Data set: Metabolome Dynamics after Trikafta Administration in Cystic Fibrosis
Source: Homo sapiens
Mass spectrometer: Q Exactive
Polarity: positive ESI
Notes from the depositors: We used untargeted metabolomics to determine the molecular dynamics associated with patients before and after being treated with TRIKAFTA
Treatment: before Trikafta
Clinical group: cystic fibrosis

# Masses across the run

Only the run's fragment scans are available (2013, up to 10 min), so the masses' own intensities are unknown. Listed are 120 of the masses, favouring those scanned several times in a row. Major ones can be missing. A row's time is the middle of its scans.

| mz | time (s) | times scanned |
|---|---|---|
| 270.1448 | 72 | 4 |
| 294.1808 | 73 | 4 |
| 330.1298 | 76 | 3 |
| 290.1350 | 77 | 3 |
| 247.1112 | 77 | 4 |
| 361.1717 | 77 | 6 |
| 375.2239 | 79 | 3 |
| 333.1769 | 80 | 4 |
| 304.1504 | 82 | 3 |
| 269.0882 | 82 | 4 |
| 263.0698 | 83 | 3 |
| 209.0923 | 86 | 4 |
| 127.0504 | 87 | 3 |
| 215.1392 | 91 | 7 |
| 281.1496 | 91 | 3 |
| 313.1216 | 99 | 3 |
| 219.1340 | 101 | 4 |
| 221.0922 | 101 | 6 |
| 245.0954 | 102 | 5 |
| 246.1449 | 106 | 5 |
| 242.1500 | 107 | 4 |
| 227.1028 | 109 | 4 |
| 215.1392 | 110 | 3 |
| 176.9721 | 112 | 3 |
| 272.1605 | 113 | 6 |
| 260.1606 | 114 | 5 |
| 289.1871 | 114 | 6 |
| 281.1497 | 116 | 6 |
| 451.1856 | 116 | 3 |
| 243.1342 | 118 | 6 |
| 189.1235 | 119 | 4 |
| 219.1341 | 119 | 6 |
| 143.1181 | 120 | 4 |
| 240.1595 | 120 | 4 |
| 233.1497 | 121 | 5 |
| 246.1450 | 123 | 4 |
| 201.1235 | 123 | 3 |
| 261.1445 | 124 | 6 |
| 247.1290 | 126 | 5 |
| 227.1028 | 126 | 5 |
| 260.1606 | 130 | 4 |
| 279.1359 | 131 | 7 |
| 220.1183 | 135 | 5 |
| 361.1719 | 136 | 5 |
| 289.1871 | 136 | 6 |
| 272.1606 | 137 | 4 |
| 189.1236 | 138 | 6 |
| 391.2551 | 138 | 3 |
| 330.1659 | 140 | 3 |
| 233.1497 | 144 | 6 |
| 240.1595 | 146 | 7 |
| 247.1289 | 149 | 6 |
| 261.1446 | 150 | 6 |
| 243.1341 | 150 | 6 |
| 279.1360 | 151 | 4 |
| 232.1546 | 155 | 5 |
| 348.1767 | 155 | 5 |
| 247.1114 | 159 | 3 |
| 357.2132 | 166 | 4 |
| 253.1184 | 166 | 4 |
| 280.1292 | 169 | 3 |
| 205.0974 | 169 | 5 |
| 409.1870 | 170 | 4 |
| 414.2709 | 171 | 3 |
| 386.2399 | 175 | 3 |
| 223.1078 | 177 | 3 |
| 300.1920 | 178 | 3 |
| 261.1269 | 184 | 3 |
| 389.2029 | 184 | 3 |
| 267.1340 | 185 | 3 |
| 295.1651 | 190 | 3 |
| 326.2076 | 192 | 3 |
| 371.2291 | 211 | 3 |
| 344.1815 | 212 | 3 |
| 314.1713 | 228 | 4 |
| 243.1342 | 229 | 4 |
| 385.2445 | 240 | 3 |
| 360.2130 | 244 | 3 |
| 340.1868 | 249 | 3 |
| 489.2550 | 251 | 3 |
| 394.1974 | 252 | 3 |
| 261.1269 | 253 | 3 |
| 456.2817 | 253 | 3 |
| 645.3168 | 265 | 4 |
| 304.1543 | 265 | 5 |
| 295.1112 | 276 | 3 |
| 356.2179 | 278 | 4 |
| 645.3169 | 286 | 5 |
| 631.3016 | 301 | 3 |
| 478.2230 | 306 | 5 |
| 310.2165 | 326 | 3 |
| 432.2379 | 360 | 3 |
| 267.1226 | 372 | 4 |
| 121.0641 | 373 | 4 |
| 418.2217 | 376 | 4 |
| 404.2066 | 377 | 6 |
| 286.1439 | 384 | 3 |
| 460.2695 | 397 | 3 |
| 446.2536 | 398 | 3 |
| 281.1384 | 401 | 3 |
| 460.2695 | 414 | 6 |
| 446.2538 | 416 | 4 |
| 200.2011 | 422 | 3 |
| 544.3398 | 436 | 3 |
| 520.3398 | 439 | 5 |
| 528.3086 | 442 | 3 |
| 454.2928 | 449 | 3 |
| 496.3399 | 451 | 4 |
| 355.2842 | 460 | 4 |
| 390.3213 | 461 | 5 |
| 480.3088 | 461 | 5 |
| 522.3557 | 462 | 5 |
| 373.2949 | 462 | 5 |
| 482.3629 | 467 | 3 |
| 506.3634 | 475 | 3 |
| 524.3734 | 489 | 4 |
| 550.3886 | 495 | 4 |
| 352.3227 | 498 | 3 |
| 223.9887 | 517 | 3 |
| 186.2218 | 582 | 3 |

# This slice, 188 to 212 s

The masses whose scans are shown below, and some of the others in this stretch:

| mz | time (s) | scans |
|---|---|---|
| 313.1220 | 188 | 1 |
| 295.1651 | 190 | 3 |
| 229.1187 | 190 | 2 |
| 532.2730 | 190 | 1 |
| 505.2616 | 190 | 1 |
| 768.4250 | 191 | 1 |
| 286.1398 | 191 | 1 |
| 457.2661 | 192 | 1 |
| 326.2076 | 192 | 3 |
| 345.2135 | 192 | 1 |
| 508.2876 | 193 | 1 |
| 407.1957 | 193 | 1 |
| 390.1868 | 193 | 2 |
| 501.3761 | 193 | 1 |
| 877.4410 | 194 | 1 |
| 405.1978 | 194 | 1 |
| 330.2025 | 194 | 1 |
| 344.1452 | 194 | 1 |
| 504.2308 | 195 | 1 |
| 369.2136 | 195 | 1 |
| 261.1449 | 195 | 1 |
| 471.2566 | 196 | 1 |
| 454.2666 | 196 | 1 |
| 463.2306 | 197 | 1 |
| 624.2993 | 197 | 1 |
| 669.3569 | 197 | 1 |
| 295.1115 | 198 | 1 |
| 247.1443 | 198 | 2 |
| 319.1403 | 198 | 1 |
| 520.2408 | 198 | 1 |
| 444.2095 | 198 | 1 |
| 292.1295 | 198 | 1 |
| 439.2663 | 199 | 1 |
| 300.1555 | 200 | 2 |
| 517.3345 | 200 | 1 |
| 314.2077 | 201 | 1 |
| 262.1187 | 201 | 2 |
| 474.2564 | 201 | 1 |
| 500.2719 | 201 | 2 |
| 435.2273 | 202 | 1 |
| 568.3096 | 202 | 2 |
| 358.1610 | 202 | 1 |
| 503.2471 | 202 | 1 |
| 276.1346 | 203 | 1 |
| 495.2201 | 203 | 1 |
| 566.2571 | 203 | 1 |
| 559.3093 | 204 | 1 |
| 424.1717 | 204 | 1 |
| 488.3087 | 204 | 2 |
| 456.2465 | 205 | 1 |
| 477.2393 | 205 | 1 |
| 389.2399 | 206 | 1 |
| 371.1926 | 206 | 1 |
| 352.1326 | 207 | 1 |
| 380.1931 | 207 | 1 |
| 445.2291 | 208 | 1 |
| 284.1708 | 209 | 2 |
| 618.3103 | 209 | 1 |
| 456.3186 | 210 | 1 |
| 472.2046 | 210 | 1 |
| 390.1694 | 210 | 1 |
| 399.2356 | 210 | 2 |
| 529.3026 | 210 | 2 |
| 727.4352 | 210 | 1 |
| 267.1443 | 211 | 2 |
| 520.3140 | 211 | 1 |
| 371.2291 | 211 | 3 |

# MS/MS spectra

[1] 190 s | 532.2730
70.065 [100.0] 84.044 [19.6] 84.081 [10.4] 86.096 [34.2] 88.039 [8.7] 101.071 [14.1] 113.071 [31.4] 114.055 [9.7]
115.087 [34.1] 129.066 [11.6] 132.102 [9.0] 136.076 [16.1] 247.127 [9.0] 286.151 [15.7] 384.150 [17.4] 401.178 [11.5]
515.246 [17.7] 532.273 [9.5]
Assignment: C21H38N7O9+ fits the precursor's mass; [M+H]+ of C21H37N7O9. Structure not assigned.
Fragment ions:
532.273 C21H38N7O9+ precursor
515.246 C21H35N6O9+ (loss of NH3)
401.178 C15H25N6O7+ (loss of C6H13NO2)
286.151 C11H20N5O4+
136.076 C8H10NO+
132.102 C6H14NO2+
129.066 C5H9N2O2+
115.087 C5H11N2O+
114.055 C5H8NO2+
113.071 C5H9N2O+
101.071 C4H9N2O+
88.039 C3H6NO2+
86.096 C5H12N+
84.081 C5H10N+
84.044 C4H6NO+
70.065 C4H8N+

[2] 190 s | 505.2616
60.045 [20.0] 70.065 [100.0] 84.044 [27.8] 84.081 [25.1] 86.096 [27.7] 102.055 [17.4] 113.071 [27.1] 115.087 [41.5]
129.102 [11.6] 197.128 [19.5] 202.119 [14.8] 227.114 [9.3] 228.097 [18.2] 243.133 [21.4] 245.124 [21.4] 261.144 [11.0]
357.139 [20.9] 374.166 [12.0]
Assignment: Tentative composition C20H37N6O9+.
Fragment ions:
374.166 C14H24N5O7+ (loss of C6H13NO2)
357.139 C14H21N4O7+ (loss of C6H16N2O2)
261.144 C11H21N2O5+
245.124 C9H17N4O4+
243.133 C11H19N2O4+
228.097 C9H14N3O4+
227.114 C9H15N4O3+
202.119 C8H16N3O3+
197.128 C10H17N2O2+
129.102 C6H13N2O+
115.087 C5H11N2O+
113.071 C5H9N2O+
102.055 C4H8NO2+
86.096 C5H12N+
84.081 C5H10N+
84.044 C4H6NO+
70.065 C4H8N+
60.045 C2H6NO+
Ranked candidates for C20H33N5O9 [M+NH4]+:
Ac-SDKP, CC(=O)NC(CO)C(=O)NC(CC(=O)O)C(=O)NC(CCCCN)C(=O)N1CCCC1C(=O)O 27%
other 73%

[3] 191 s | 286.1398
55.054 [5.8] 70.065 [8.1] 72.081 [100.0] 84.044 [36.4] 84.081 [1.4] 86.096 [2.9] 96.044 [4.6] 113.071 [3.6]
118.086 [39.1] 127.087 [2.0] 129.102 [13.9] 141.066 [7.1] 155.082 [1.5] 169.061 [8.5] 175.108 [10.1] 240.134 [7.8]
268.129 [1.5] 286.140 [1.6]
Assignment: Likely formula C12H19N3O5 ([M+H]+, ion C12H20N3O5+).
Fragment ions:
286.140 C12H20N3O5+ precursor
240.134 C11H18N3O3+ (loss of CH2O2)
175.108 C7H15N2O3+ (loss of C5H5NO2)
169.061 C7H9N2O3+ (loss of C5H11NO2)
141.066 C6H9N2O2+ (loss of C6H11NO3)
129.102 C6H13N2O+ (loss of C6H7NO4)
118.086 C5H12NO2+ (loss of C7H8N2O3)
96.044 C5H6NO+ (loss of C7H14N2O4)
84.044 C4H6NO+
72.081 C4H10N+
70.065 C4H8N+
55.054 C4H7+
Ranked candidates:
CC(C)C(NC(=O)CNC(=O)C1CCC(=O)N1)C(=O)O as [M+H]+ (in silico) 19%
Glu-Gly-Val, CC(C)C(NC(=O)CNC(=O)C(N)CCC(=O)O)C(=O)O as [M+H-H2O]+ 5%
other 76%

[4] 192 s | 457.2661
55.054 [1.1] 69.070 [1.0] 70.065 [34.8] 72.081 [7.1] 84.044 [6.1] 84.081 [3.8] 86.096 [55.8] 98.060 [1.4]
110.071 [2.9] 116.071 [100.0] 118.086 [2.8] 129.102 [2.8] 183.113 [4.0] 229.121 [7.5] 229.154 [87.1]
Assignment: Composition C21H37N4O7+; not identified further.
Fragment ions:
229.154 C11H21N2O3+
183.113 C9H15N2O2+
116.071 C5H10NO2+
86.096 C5H12N+
84.044 C4H6NO+
72.081 C4H10N+
70.065 C4H8N+

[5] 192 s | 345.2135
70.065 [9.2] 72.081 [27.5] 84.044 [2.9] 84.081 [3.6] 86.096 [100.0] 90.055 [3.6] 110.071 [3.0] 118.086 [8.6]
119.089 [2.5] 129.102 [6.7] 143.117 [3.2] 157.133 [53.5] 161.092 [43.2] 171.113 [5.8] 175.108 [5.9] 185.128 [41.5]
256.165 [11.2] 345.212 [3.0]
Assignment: Likely formula C15H28N4O5 ([M+H]+, ion C15H29N4O5+).
Fragment ions:
345.212 C15H29N4O5+ precursor
256.165 C12H22N3O3+ (loss of C3H7NO2)
185.128 C9H17N2O2+ (loss of C6H12N2O3)
175.108 C7H15N2O3+ (loss of C8H14N2O2)
171.113 C8H15N2O2+ (loss of C7H14N2O3)
161.092 C6H13N2O3+ (loss of C9H16N2O2)
157.133 C8H17N2O+ (loss of C7H12N2O4)
129.102 C6H13N2O+
118.086 C5H12NO2+
86.096 C5H12N+
72.081 C4H10N+
70.065 C4H8N+
Ranked candidates for C15H28N4O5 [M+H]+:
CC(C)CC(N)C(=O)NC(C)C(=O)NC(C)C(=O)NC(C)C(=O)O 9%
CCC(C)C(NC(=O)C(C)N)C(=O)NC(C)C(=O)NC(C)C(=O)O (in silico) 6%
CC(C)CC(NC(=O)C(C)N)C(=O)NC(C)C(=O)NC(C)C(=O)O (in silico) 6%
other 79%

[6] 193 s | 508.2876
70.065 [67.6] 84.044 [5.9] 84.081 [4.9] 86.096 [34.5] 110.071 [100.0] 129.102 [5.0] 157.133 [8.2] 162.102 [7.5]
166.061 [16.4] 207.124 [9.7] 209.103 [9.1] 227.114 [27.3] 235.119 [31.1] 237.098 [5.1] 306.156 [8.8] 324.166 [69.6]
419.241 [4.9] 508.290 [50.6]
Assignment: Likely formula C23H37N7O6 ([M+H]+, ion C23H38N7O6+). Likely class: Polypeptides.
Fragment ions:
508.290 C23H38N7O6+ precursor
419.241 C20H31N6O4+ (loss of C3H7NO2)
324.166 C14H22N5O4+ (loss of C9H16N2O2)
306.156 C14H20N5O3+
237.098 C10H13N4O3+
235.119 C11H15N4O2+
227.114 C9H15N4O3+
209.103 C9H13N4O2+
207.124 C10H15N4O+
166.061 C7H8N3O2+
162.102 C9H12N3+
157.133 C8H17N2O+
129.102 C6H13N2O+
110.071 C5H8N3+
86.096 C5H12N+
84.081 C5H10N+
84.044 C4H6NO+
70.065 C4H8N+
Ranked candidates for C23H37N7O6 [M+H]+:
CC(C)CC(NC(=O)C(C)N)C(=O)N1CCCC1C(=O)NC(Cc1c[nH]cn1)C(=O)NC(C)C(=O)O 28%
CCC(C)C(NC(=O)C(C)N)C(=O)N1CCCC1C(=O)NC(Cc1cnc[nH]1)C(=O)NC(C)C(=O)O (in silico) 8%
other 64%

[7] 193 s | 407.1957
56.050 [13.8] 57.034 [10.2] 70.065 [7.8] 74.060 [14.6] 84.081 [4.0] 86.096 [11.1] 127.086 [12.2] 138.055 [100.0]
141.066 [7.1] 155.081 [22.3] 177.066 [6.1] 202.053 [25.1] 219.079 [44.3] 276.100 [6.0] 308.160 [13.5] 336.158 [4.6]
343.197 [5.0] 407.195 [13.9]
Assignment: Candidate ion formulas, none certain: C16H31N4O6S+, score 0.65. Top candidate: [M+H]+ of C16H30N4O6S. Under C16H31N4O6S+: peaks explained: 343.197 C15H27N4O5+, 336.158 C13H26N3O5S+, 308.160 C15H22N3O4+, 276.100 C10H18N3O4S+, 202.053 C8H12NO3S+, 177.066 C9H9N2O2+, 155.081 C7H11N2O2+, 141.066 C6H9N2O2+, 138.055 C7H8NO2+, 127.086 C6H11N2O+, 86.096 C5H12N+, 74.060 C3H8NO+, 70.065 C4H8N+, 57.034 C3H5O+, 56.050 C3H6N+.

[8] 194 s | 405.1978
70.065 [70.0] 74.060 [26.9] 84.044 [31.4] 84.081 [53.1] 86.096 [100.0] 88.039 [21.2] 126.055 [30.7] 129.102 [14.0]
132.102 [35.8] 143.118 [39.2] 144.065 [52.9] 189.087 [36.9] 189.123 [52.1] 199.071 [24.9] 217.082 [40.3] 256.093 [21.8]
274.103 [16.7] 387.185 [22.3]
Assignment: Likely formula C16H28N4O8 ([M+H]+, ion C16H29N4O8+). Likely class: Polypeptides.
Fragment ions:
274.103 C10H16N3O6+ (loss of C6H13NO2)
256.093 C10H14N3O5+ (loss of C6H15NO3)
217.082 C8H13N2O5+ (loss of C8H16N2O3)
199.071 C8H11N2O4+
189.123 C8H17N2O3+
189.087 C7H13N2O4+
144.065 C6H10NO3+
143.118 C7H15N2O+
132.102 C6H14NO2+
129.102 C6H13N2O+
126.055 C6H8NO2+
88.039 C3H6NO2+
86.096 C5H12N+
84.081 C5H10N+
84.044 C4H6NO+
74.060 C3H8NO+
70.065 C4H8N+
Ranked candidates for C16H28N4O8 [M+H]+:
CCC(C)C(NC(=O)CNC(=O)C(NC(=O)C(N)CC(=O)O)C(C)O)C(=O)O (in silico) 11%
other 89%

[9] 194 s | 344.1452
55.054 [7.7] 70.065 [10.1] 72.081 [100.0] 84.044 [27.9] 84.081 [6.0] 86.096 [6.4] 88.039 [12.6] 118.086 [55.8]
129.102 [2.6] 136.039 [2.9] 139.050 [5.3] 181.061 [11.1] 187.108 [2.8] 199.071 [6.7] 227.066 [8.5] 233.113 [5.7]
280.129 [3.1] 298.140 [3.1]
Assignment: Likely formula C14H21N3O7 ([M+H]+, ion C14H22N3O7+). Likely class: Carboxylic acids and derivatives.
Fragment ions:
233.113 C9H17N2O5+ (loss of C5H5NO2)
227.066 C9H11N2O5+ (loss of C5H11NO2)
199.071 C8H11N2O4+ (loss of C6H11NO3)
181.061 C8H9N2O3+ (loss of C6H13NO4)
139.050 C6H7N2O2+
118.086 C5H12NO2+
88.039 C3H6NO2+
86.096 C5H12N+
84.081 C5H10N+
84.044 C4H6NO+
72.081 C4H10N+
70.065 C4H8N+
55.054 C4H7+
Ranked candidates:
CC(C)C(NC(=O)C(CC(=O)O)NC(=O)C1CCC(=O)N1)C(=O)O as [M+H]+ (in silico) 17%
Glu-Asp-Val, CC(C)C(NC(=O)C(CC(=O)O)NC(=O)C(N)CCC(=O)O)C(=O)O as [M+H-H2O]+ 4%
other 79%

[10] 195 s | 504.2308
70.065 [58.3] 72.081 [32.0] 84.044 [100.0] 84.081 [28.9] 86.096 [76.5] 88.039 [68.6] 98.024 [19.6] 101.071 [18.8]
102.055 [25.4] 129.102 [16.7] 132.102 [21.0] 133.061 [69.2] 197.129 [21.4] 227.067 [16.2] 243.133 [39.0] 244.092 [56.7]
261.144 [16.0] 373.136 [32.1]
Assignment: Likely formula C20H33N5O10 ([M+H]+, ion C20H34N5O10+).
Fragment ions:
373.136 C14H21N4O8+ (loss of C6H13NO2)
261.144 C11H21N2O5+
244.092 C9H14N3O5+
243.133 C11H19N2O4+
227.067 C9H11N2O5+
197.129 C10H17N2O2+
133.061 C4H9N2O3+
132.102 C6H14NO2+
129.102 C6H13N2O+
102.055 C4H8NO2+
101.071 C4H9N2O+
98.024 C4H4NO2+
88.039 C3H6NO2+
86.096 C5H12N+
84.081 C5H10N+
84.044 C4H6NO+
72.081 C4H10N+
70.065 C4H8N+

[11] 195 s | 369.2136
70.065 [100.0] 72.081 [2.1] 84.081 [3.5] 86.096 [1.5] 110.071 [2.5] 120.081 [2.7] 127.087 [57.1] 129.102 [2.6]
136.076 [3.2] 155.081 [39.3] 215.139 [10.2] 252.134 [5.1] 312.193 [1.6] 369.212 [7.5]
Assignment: Likely formula C17H28N4O5 ([M+H]+, ion C17H29N4O5+).
Fragment ions:
369.212 C17H29N4O5+ precursor
252.134 C12H18N3O3+ (loss of C5H11NO2)
215.139 C10H19N2O3+ (loss of C7H10N2O2)
155.081 C7H11N2O2+
127.087 C6H11N2O+
70.065 C4H8N+
Ranked candidates for C17H28N4O5 [M+H]+:
CC(C)C(NC(=O)C1CCCN1C(=O)C1CCCN1C(=O)CN)C(=O)O (in silico) 22%
other 78%

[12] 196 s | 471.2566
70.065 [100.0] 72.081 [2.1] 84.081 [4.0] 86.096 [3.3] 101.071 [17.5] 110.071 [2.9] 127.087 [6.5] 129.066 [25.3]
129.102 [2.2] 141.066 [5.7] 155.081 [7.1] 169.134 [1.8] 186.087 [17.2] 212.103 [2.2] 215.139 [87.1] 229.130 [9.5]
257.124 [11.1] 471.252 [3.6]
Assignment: Composition C20H35N6O7+; not identified further. Likely class: Polypeptides.
Fragment ions:
471.252 C20H35N6O7+ precursor
257.124 C10H17N4O4+
229.130 C9H17N4O3+
215.139 C10H19N2O3+
186.087 C7H12N3O3+
155.081 C7H11N2O2+
141.066 C6H9N2O2+
129.066 C5H9N2O2+
127.087 C6H11N2O+
101.071 C4H9N2O+
70.065 C4H8N+

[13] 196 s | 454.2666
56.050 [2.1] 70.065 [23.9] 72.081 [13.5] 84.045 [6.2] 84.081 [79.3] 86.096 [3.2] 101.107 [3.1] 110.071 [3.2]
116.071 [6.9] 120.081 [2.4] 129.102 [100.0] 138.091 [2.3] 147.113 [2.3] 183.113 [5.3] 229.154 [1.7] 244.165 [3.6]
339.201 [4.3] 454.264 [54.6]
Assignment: Likely formula C21H35N5O6 ([M+H]+, ion C21H36N5O6+).
Fragment ions:
454.264 C21H36N5O6+ precursor
183.113 C9H15N2O2+
129.102 C6H13N2O+
116.071 C5H10NO2+
84.081 C5H10N+
84.045 C4H6NO+
72.081 C4H10N+
70.065 C4H8N+
Ranked candidates for C21H35N5O6 [M+H]+:
CC(C)C(NC(=O)C1CCC(=O)N1)C(=O)NC(CCCCN)C(=O)N1CCCC1C(=O)O (in silico) 18%
other 82%

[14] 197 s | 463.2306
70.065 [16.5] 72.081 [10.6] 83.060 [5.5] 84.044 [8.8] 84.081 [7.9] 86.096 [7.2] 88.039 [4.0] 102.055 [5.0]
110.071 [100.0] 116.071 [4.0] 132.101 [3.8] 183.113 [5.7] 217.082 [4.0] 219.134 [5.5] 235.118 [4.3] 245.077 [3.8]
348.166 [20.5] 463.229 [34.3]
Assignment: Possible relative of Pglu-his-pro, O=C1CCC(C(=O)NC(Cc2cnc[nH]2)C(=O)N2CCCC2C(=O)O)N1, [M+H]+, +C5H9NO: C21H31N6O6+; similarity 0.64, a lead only. Candidate ion formulas, none certain: C21H31N6O6+, score 0.45. Fragments with one fitting formula: 110.071 C5H8N3+, 102.055 C4H8NO2+, 86.096 C5H12N+, 84.081 C5H10N+, 84.044 C4H6NO+, 83.060 C4H7N2+, 72.081 C4H10N+, 70.065 C4H8N+. Often a marker: 110.071 (histidine immonium), 70.065 (proline immonium); isomers are possible.

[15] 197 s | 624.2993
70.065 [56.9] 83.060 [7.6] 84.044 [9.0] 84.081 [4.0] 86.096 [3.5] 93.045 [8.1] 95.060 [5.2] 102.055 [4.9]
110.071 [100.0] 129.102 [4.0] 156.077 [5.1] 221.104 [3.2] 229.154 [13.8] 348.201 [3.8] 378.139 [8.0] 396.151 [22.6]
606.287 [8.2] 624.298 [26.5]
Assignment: Likely formula C27H41N7O10 ([M+H]+, ion C27H42N7O10+).
Fragment ions:
624.298 C27H42N7O10+ precursor
606.287 C27H40N7O9+ (loss of H2O)
396.151 C16H22N5O7+
229.154 C11H21N2O3+
156.077 C6H10N3O2+
129.102 C6H13N2O+
110.071 C5H8N3+
102.055 C4H8NO2+
95.060 C5H7N2+
93.045 C5H5N2+
84.044 C4H6NO+
83.060 C4H7N2+
70.065 C4H8N+
Ranked candidates for C27H41N7O10 [M+H]+:
CCCC(NC(=O)C1CCCN1C(=O)C(CCC(=O)O)NC(=O)C(Cc1cnc[nH]1)NC(=O)CCC(N)C(=O)O)C(=O)OC (in silico) 9%
CCC(C)C(NC(=O)C(Cc1cnc[nH]1)NC(=O)C(CCC(=O)O)NC(=O)C(N)CCC(=O)O)C(=O)N1CCCC1C(=O)O (in silico) 3%
other 88%

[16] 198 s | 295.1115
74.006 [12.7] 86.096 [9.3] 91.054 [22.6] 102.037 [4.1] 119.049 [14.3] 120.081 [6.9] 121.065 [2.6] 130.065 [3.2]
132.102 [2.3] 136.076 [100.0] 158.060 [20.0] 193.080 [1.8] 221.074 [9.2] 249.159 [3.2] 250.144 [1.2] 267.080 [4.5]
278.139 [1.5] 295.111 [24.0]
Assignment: Tentative composition C14H19N2O3S+.
Fragment ions:
295.111 C14H19N2O3S+ precursor
267.080 C12H15N2O3S+ (loss of C2H4)
221.074 C11H13N2OS+ (loss of C3H6O2)
158.060 C10H8NO+ (loss of C4H11NO2S)
136.076 C8H10NO+ (loss of C6H9NO2S)
120.081 C8H10N+ (loss of C6H9NO3S)
119.049 C8H7O+ (loss of C6H12N2O2S)
102.037 C4H8NS+ (loss of C10H11NO3)
91.054 C7H7+
86.096 C5H12N+
74.006 C2H4NS+

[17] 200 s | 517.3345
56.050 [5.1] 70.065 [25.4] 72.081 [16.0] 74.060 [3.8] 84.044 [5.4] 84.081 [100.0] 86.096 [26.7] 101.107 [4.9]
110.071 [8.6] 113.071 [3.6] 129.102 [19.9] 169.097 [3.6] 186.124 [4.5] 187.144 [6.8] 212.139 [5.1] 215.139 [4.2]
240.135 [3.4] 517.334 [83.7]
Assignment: Tentative composition C23H45N6O7+.
Fragment ions:
517.334 C23H45N6O7+ precursor
215.139 C10H19N2O3+
212.139 C10H18N3O2+
187.144 C9H19N2O2+
186.124 C8H16N3O2+
129.102 C6H13N2O+
110.071 C5H8N3+
101.107 C5H13N2+
86.096 C5H12N+
84.081 C5H10N+
84.044 C4H6NO+
72.081 C4H10N+
70.065 C4H8N+
56.050 C3H6N+

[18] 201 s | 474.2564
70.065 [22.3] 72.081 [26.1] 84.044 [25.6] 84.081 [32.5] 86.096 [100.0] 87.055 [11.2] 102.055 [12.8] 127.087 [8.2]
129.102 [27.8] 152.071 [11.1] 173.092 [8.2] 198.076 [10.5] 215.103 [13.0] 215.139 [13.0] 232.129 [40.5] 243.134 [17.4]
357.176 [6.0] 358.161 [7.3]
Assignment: Likely formula C20H35N5O8 ([M+H]+, ion C20H36N5O8+).
Fragment ions:
358.161 C15H24N3O7+ (loss of C5H12N2O)
357.176 C15H25N4O6+ (loss of C5H11NO2)
243.134 C11H19N2O4+
232.129 C9H18N3O4+
215.139 C10H19N2O3+
215.103 C9H15N2O4+
198.076 C9H12NO4+
173.092 C7H13N2O3+
152.071 C8H10NO2+
129.102 C6H13N2O+
127.087 C6H11N2O+
102.055 C4H8NO2+
87.055 C3H7N2O+
86.096 C5H12N+
84.081 C5H10N+
84.044 C4H6NO+
72.081 C4H10N+
70.065 C4H8N+
Ranked candidates for C20H35N5O8 [M+H]+:
CC(C)CC(N)C(=O)NC(CCC(=O)O)C(=O)NC(CC(N)=O)C(=O)NC(C(=O)O)C(C)C (in silico) 12%
other 88%

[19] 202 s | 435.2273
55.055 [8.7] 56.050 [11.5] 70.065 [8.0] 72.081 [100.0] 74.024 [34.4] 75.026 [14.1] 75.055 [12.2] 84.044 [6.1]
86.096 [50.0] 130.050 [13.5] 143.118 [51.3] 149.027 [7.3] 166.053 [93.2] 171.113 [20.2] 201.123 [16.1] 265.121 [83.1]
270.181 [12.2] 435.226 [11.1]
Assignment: Likely formula C18H34N4O6S ([M+H]+, ion C18H35N4O6S+).
Fragment ions:
435.226 C18H35N4O6S+ precursor
270.181 C13H24N3O3+ (loss of C5H11NO3S)
265.121 C10H21N2O4S+ (loss of C8H14N2O2)
201.123 C9H17N2O3+
171.113 C8H15N2O2+
166.053 C5H12NO3S+
149.027 C5H9O3S+
143.118 C7H15N2O+
130.050 C5H8NO3+
86.096 C5H12N+
84.044 C4H6NO+
75.055 C2H7N2O+
74.024 C2H4NO2+
72.081 C4H10N+
70.065 C4H8N+
56.050 C3H6N+
55.055 C4H7+
Ranked candidates for C18H34N4O6S [M+H]+:
CCC(C)C(NC(=O)CN)C(=O)NC(C(=O)NC(CCS(C)=O)C(=O)O)C(C)C (in silico) 7%
CC(C)CC(NC(=O)CN)C(=O)NC(C(=O)NC(CCS(C)=O)C(=O)O)C(C)C (in silico) 3%
other 90%

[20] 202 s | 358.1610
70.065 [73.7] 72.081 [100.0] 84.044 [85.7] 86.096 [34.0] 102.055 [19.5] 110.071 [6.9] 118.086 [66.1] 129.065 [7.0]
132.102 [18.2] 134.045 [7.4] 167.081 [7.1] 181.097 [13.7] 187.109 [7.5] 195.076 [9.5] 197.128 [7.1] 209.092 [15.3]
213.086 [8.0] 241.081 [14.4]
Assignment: Composition C15H24N3O7+; not identified further.
Fragment ions:
241.081 C10H13N2O5+ (loss of C5H11NO2)
213.086 C9H13N2O4+ (loss of C6H11NO3)
209.092 C10H13N2O3+ (loss of C5H11NO4)
197.128 C10H17N2O2+ (loss of C5H7NO5)
195.076 C9H11N2O3+ (loss of C6H13NO4)
181.097 C9H13N2O2+ (loss of C6H11NO5)
167.081 C8H11N2O2+ (loss of C7H13NO5)
134.045 C4H8NO4+
132.102 C6H14NO2+
129.065 C5H9N2O2+
118.086 C5H12NO2+
110.071 C5H8N3+
102.055 C4H8NO2+
86.096 C5H12N+
84.044 C4H6NO+
72.081 C4H10N+
70.065 C4H8N+

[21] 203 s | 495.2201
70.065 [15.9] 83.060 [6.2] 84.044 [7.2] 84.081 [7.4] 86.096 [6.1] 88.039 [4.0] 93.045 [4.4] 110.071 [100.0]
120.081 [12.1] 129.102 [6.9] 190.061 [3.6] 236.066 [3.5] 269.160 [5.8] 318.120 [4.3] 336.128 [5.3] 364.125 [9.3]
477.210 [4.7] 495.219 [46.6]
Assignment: Composition C21H31N6O8+; not identified further.
Fragment ions:
495.219 C21H31N6O8+ precursor
477.210 C21H29N6O7+ (loss of H2O)
364.125 C15H18N5O6+ (loss of C6H13NO2)
318.120 C14H16N5O4+ (loss of C7H15NO4)
129.102 C6H13N2O+
120.081 C8H10N+
110.071 C5H8N3+
93.045 C5H5N2+
88.039 C3H6NO2+
86.096 C5H12N+
84.081 C5H10N+
84.044 C4H6NO+
83.060 C4H7N2+
70.065 C4H8N+

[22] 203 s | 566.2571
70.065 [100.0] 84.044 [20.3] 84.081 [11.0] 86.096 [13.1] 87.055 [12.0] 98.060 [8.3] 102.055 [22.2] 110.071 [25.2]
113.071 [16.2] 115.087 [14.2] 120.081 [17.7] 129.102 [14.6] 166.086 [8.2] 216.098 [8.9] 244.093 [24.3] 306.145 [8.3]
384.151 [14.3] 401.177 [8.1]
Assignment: Likely formula C24H35N7O9 ([M+H]+, ion C24H36N7O9+). Likely class: Polypeptides.
Fragment ions:
401.177 C15H25N6O7+ (loss of C9H11NO2)
384.151 C15H22N5O7+ (loss of C9H14N2O2)
306.145 C15H20N3O4+
244.093 C9H14N3O5+
216.098 C8H14N3O4+
166.086 C9H12NO2+
129.102 C6H13N2O+
120.081 C8H10N+
115.087 C5H11N2O+
113.071 C5H9N2O+
110.071 C5H8N3+
102.055 C4H8NO2+
98.060 C5H8NO+
87.055 C3H7N2O+
86.096 C5H12N+
84.081 C5H10N+
84.044 C4H6NO+
70.065 C4H8N+
Ranked candidates for C24H35N7O9 [M+H]+:
NC(=O)CC(N)C(=O)NC(CCC(=O)O)C(=O)NC(CCCNC(N)=O)C(=O)NC(Cc1ccccc1)C(=O)O (in silico) 23%
other 77%

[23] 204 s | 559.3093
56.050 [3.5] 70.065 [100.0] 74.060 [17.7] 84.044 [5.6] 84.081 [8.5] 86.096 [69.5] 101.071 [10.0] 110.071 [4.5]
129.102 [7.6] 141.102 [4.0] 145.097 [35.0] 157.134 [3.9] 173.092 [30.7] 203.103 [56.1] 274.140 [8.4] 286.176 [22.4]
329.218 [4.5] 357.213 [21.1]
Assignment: Likely formula C24H42N6O9 ([M+H]+, ion C24H43N6O9+).
Fragment ions:
329.218 C15H29N4O4+
286.176 C13H24N3O4+
274.140 C11H20N3O5+
203.103 C8H15N2O4+
173.092 C7H13N2O3+
145.097 C6H13N2O2+
129.102 C6H13N2O+
110.071 C5H8N3+
101.071 C4H9N2O+
86.096 C5H12N+
84.081 C5H10N+
84.044 C4H6NO+
74.060 C3H8NO+
70.065 C4H8N+
Ranked candidates for C24H42N6O9 [M+H]+:
CC(C)CC(NC(=O)C(C)NC(=O)C(N)C(C)O)C(=O)NC(C)C(=O)N1CCCC1C(=O)NC(CO)C(=O)O (in silico) 11%
other 89%

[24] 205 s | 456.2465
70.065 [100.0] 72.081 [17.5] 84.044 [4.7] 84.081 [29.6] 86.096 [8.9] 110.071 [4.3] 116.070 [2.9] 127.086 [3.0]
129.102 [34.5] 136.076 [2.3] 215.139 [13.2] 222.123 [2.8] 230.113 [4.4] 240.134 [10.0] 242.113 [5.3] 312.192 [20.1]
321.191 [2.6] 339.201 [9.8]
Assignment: Appears at about the same time as scan 18, and the two masses fit one molecule, C20H35N5O8, as [M+H]+ there and [M+H-H2O]+ here. The ion is then C20H34N5O7+.
Fragment ions:
312.192 C15H26N3O4+ (loss of C5H8N2O3)
242.113 C10H16N3O4+
240.134 C11H18N3O3+
230.113 C9H16N3O4+
215.139 C10H19N2O3+
129.102 C6H13N2O+
110.071 C5H8N3+
86.096 C5H12N+
84.081 C5H10N+
84.044 C4H6NO+
72.081 C4H10N+
70.065 C4H8N+
Ranked candidates for C20H33N5O7 [M+H]+:
CC(C)C(NC(=O)C1CCCN1C(=O)C1CCCN1C(=O)CNC(=O)C(N)CO)C(=O)O (in silico) 12%
other 88%

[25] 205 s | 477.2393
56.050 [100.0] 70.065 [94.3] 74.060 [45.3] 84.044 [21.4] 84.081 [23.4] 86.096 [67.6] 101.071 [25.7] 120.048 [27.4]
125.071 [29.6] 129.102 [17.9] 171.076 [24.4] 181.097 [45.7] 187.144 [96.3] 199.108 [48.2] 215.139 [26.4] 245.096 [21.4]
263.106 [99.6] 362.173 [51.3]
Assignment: Candidate ion formulas, none certain: C28H33N2O5+, score 0.18. Fragments with one fitting formula: 171.076 C7H11N2O3+, 129.102 C6H13N2O+, 125.071 C6H9N2O+, 101.071 C4H9N2O+, 86.096 C5H12N+, 84.081 C5H10N+, 84.044 C4H6NO+, 74.060 C3H8NO+, 70.065 C4H8N+, 56.050 C3H6N+. Often a marker: 86.096 (leucine or isoleucine immonium), 84.081 (lysine or pipecolate immonium), 84.044 (glutamate or glutamine fragment); isomers are possible.

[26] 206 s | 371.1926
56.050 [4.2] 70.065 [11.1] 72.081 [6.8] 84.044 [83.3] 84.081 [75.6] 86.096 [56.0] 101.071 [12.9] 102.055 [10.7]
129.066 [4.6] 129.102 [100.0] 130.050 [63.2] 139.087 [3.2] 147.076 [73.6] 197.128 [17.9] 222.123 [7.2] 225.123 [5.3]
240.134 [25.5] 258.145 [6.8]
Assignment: Tentative composition C16H27N4O6+.
Fragment ions:
258.145 C11H20N3O4+ (loss of C5H7NO2)
240.134 C11H18N3O3+ (loss of C5H9NO3)
225.123 C11H17N2O3+ (loss of C5H10N2O3)
222.123 C11H16N3O2+ (loss of C5H11NO4)
197.128 C10H17N2O2+ (loss of C6H10N2O4)
147.076 C5H11N2O3+
130.050 C5H8NO3+
129.102 C6H13N2O+
129.066 C5H9N2O2+
102.055 C4H8NO2+
101.071 C4H9N2O+
86.096 C5H12N+
84.081 C5H10N+
84.044 C4H6NO+
72.081 C4H10N+
70.065 C4H8N+
56.050 C3H6N+

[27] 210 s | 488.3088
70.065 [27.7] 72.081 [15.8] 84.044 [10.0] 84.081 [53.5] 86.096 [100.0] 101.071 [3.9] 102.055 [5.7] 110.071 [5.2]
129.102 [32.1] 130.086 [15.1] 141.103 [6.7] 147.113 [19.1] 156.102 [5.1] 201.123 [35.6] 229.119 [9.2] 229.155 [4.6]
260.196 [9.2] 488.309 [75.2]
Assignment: Likely formula C22H41N5O7 ([M+H]+, ion C22H42N5O7+).
Fragment ions:
488.309 C22H42N5O7+ precursor
260.196 C12H26N3O3+
229.155 C11H21N2O3+
229.119 C10H17N2O4+
201.123 C9H17N2O3+
156.102 C8H14NO2+
147.113 C6H15N2O2+
141.103 C7H13N2O+
130.086 C6H12NO2+
129.102 C6H13N2O+
110.071 C5H8N3+
102.055 C4H8NO2+
86.096 C5H12N+
84.081 C5H10N+
84.044 C4H6NO+
72.081 C4H10N+
70.065 C4H8N+

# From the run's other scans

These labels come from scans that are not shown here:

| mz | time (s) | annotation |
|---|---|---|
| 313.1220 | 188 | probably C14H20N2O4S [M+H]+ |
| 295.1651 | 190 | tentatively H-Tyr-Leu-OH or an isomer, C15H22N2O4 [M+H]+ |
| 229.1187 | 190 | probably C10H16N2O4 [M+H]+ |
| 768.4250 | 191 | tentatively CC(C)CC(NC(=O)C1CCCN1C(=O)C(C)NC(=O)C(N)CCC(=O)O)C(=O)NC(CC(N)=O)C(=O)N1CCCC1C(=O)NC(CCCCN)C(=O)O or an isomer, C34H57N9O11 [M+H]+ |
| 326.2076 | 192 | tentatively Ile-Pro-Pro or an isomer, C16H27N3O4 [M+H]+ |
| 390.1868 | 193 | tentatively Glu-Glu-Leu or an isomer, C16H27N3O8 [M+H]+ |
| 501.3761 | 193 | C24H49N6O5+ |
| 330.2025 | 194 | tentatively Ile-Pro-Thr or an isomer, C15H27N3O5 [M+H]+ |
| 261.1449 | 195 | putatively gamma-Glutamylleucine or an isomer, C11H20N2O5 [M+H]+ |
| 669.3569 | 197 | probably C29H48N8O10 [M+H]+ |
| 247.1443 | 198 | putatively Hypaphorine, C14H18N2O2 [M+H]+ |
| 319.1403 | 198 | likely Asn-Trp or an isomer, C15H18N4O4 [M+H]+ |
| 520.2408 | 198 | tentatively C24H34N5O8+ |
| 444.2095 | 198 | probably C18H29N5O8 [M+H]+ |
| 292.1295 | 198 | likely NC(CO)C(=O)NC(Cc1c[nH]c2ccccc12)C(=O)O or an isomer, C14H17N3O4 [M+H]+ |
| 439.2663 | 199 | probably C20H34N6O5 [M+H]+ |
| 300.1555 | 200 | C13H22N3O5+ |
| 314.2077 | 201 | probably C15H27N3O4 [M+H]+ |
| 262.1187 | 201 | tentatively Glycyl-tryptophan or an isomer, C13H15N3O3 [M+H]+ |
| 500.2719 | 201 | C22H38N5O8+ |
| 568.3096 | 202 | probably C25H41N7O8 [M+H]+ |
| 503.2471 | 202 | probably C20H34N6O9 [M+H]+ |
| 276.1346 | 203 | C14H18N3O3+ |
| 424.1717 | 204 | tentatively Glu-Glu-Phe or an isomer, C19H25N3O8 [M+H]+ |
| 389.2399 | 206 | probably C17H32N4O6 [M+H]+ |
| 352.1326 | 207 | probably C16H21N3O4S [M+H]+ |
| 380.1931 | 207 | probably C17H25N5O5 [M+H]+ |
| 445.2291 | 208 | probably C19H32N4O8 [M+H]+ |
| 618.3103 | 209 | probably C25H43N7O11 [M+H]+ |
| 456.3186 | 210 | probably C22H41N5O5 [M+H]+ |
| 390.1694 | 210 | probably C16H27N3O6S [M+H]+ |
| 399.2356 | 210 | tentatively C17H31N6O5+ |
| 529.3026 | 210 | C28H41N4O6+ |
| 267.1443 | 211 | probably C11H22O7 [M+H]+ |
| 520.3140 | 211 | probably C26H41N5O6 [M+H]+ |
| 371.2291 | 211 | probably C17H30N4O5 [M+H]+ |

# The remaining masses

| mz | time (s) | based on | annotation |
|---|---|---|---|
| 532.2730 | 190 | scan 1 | probably C21H37N7O9 [M+H]+ |
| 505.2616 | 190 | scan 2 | tentatively C20H37N6O9+ |
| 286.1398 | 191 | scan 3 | probably C12H19N3O5 [M+H]+ |
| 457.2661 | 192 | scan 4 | C21H37N4O7+ |
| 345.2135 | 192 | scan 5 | probably C15H28N4O5 [M+H]+ |
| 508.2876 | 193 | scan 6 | probably C23H37N7O6 [M+H]+ |
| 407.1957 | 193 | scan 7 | unknown |
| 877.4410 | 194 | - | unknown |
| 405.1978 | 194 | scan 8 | probably C16H28N4O8 [M+H]+ |
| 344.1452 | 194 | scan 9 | probably C14H21N3O7 [M+H]+ |
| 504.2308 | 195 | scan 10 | probably C20H33N5O10 [M+H]+ |
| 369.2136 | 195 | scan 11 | probably C17H28N4O5 [M+H]+ |
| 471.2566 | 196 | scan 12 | C20H35N6O7+ |
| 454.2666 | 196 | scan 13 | probably C21H35N5O6 [M+H]+ |
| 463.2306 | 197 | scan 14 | unknown |
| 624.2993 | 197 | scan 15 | probably C27H41N7O10 [M+H]+ |
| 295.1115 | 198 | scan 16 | tentatively C14H19N2O3S+ |
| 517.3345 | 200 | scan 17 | tentatively C23H45N6O7+ |
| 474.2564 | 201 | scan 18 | probably C20H35N5O8 [M+H]+ |
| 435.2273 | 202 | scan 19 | probably C18H34N4O6S [M+H]+ |
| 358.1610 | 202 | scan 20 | C15H24N3O7+ |
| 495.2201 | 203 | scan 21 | C21H31N6O8+ |
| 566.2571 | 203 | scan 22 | probably C24H35N7O9 [M+H]+ |
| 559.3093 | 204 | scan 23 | probably C24H42N6O9 [M+H]+ |
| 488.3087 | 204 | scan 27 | probably C22H41N5O7 [M+H]+ |
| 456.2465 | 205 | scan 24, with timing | probably [M+H-H2O]+ of the molecule that gives 474.2564 (C20H35N5O8) |
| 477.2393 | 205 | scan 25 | unknown |
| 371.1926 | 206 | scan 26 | tentatively C16H27N4O6+ |
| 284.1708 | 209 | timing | probably [M+NH4]+ of the molecule that gives 267.1443 (C11H22O7) |
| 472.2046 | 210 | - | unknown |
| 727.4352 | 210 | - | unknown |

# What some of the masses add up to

- At 201 s, 2 masses probably come from one molecule, C20H35N5O8: 474.2564 [M+H]+ and 456.2465 [M+H-H2O]+.
- At 211 s, 2 masses probably come from one molecule, C11H22O7: 267.1443 [M+H]+ and 284.1708 [M+NH4]+.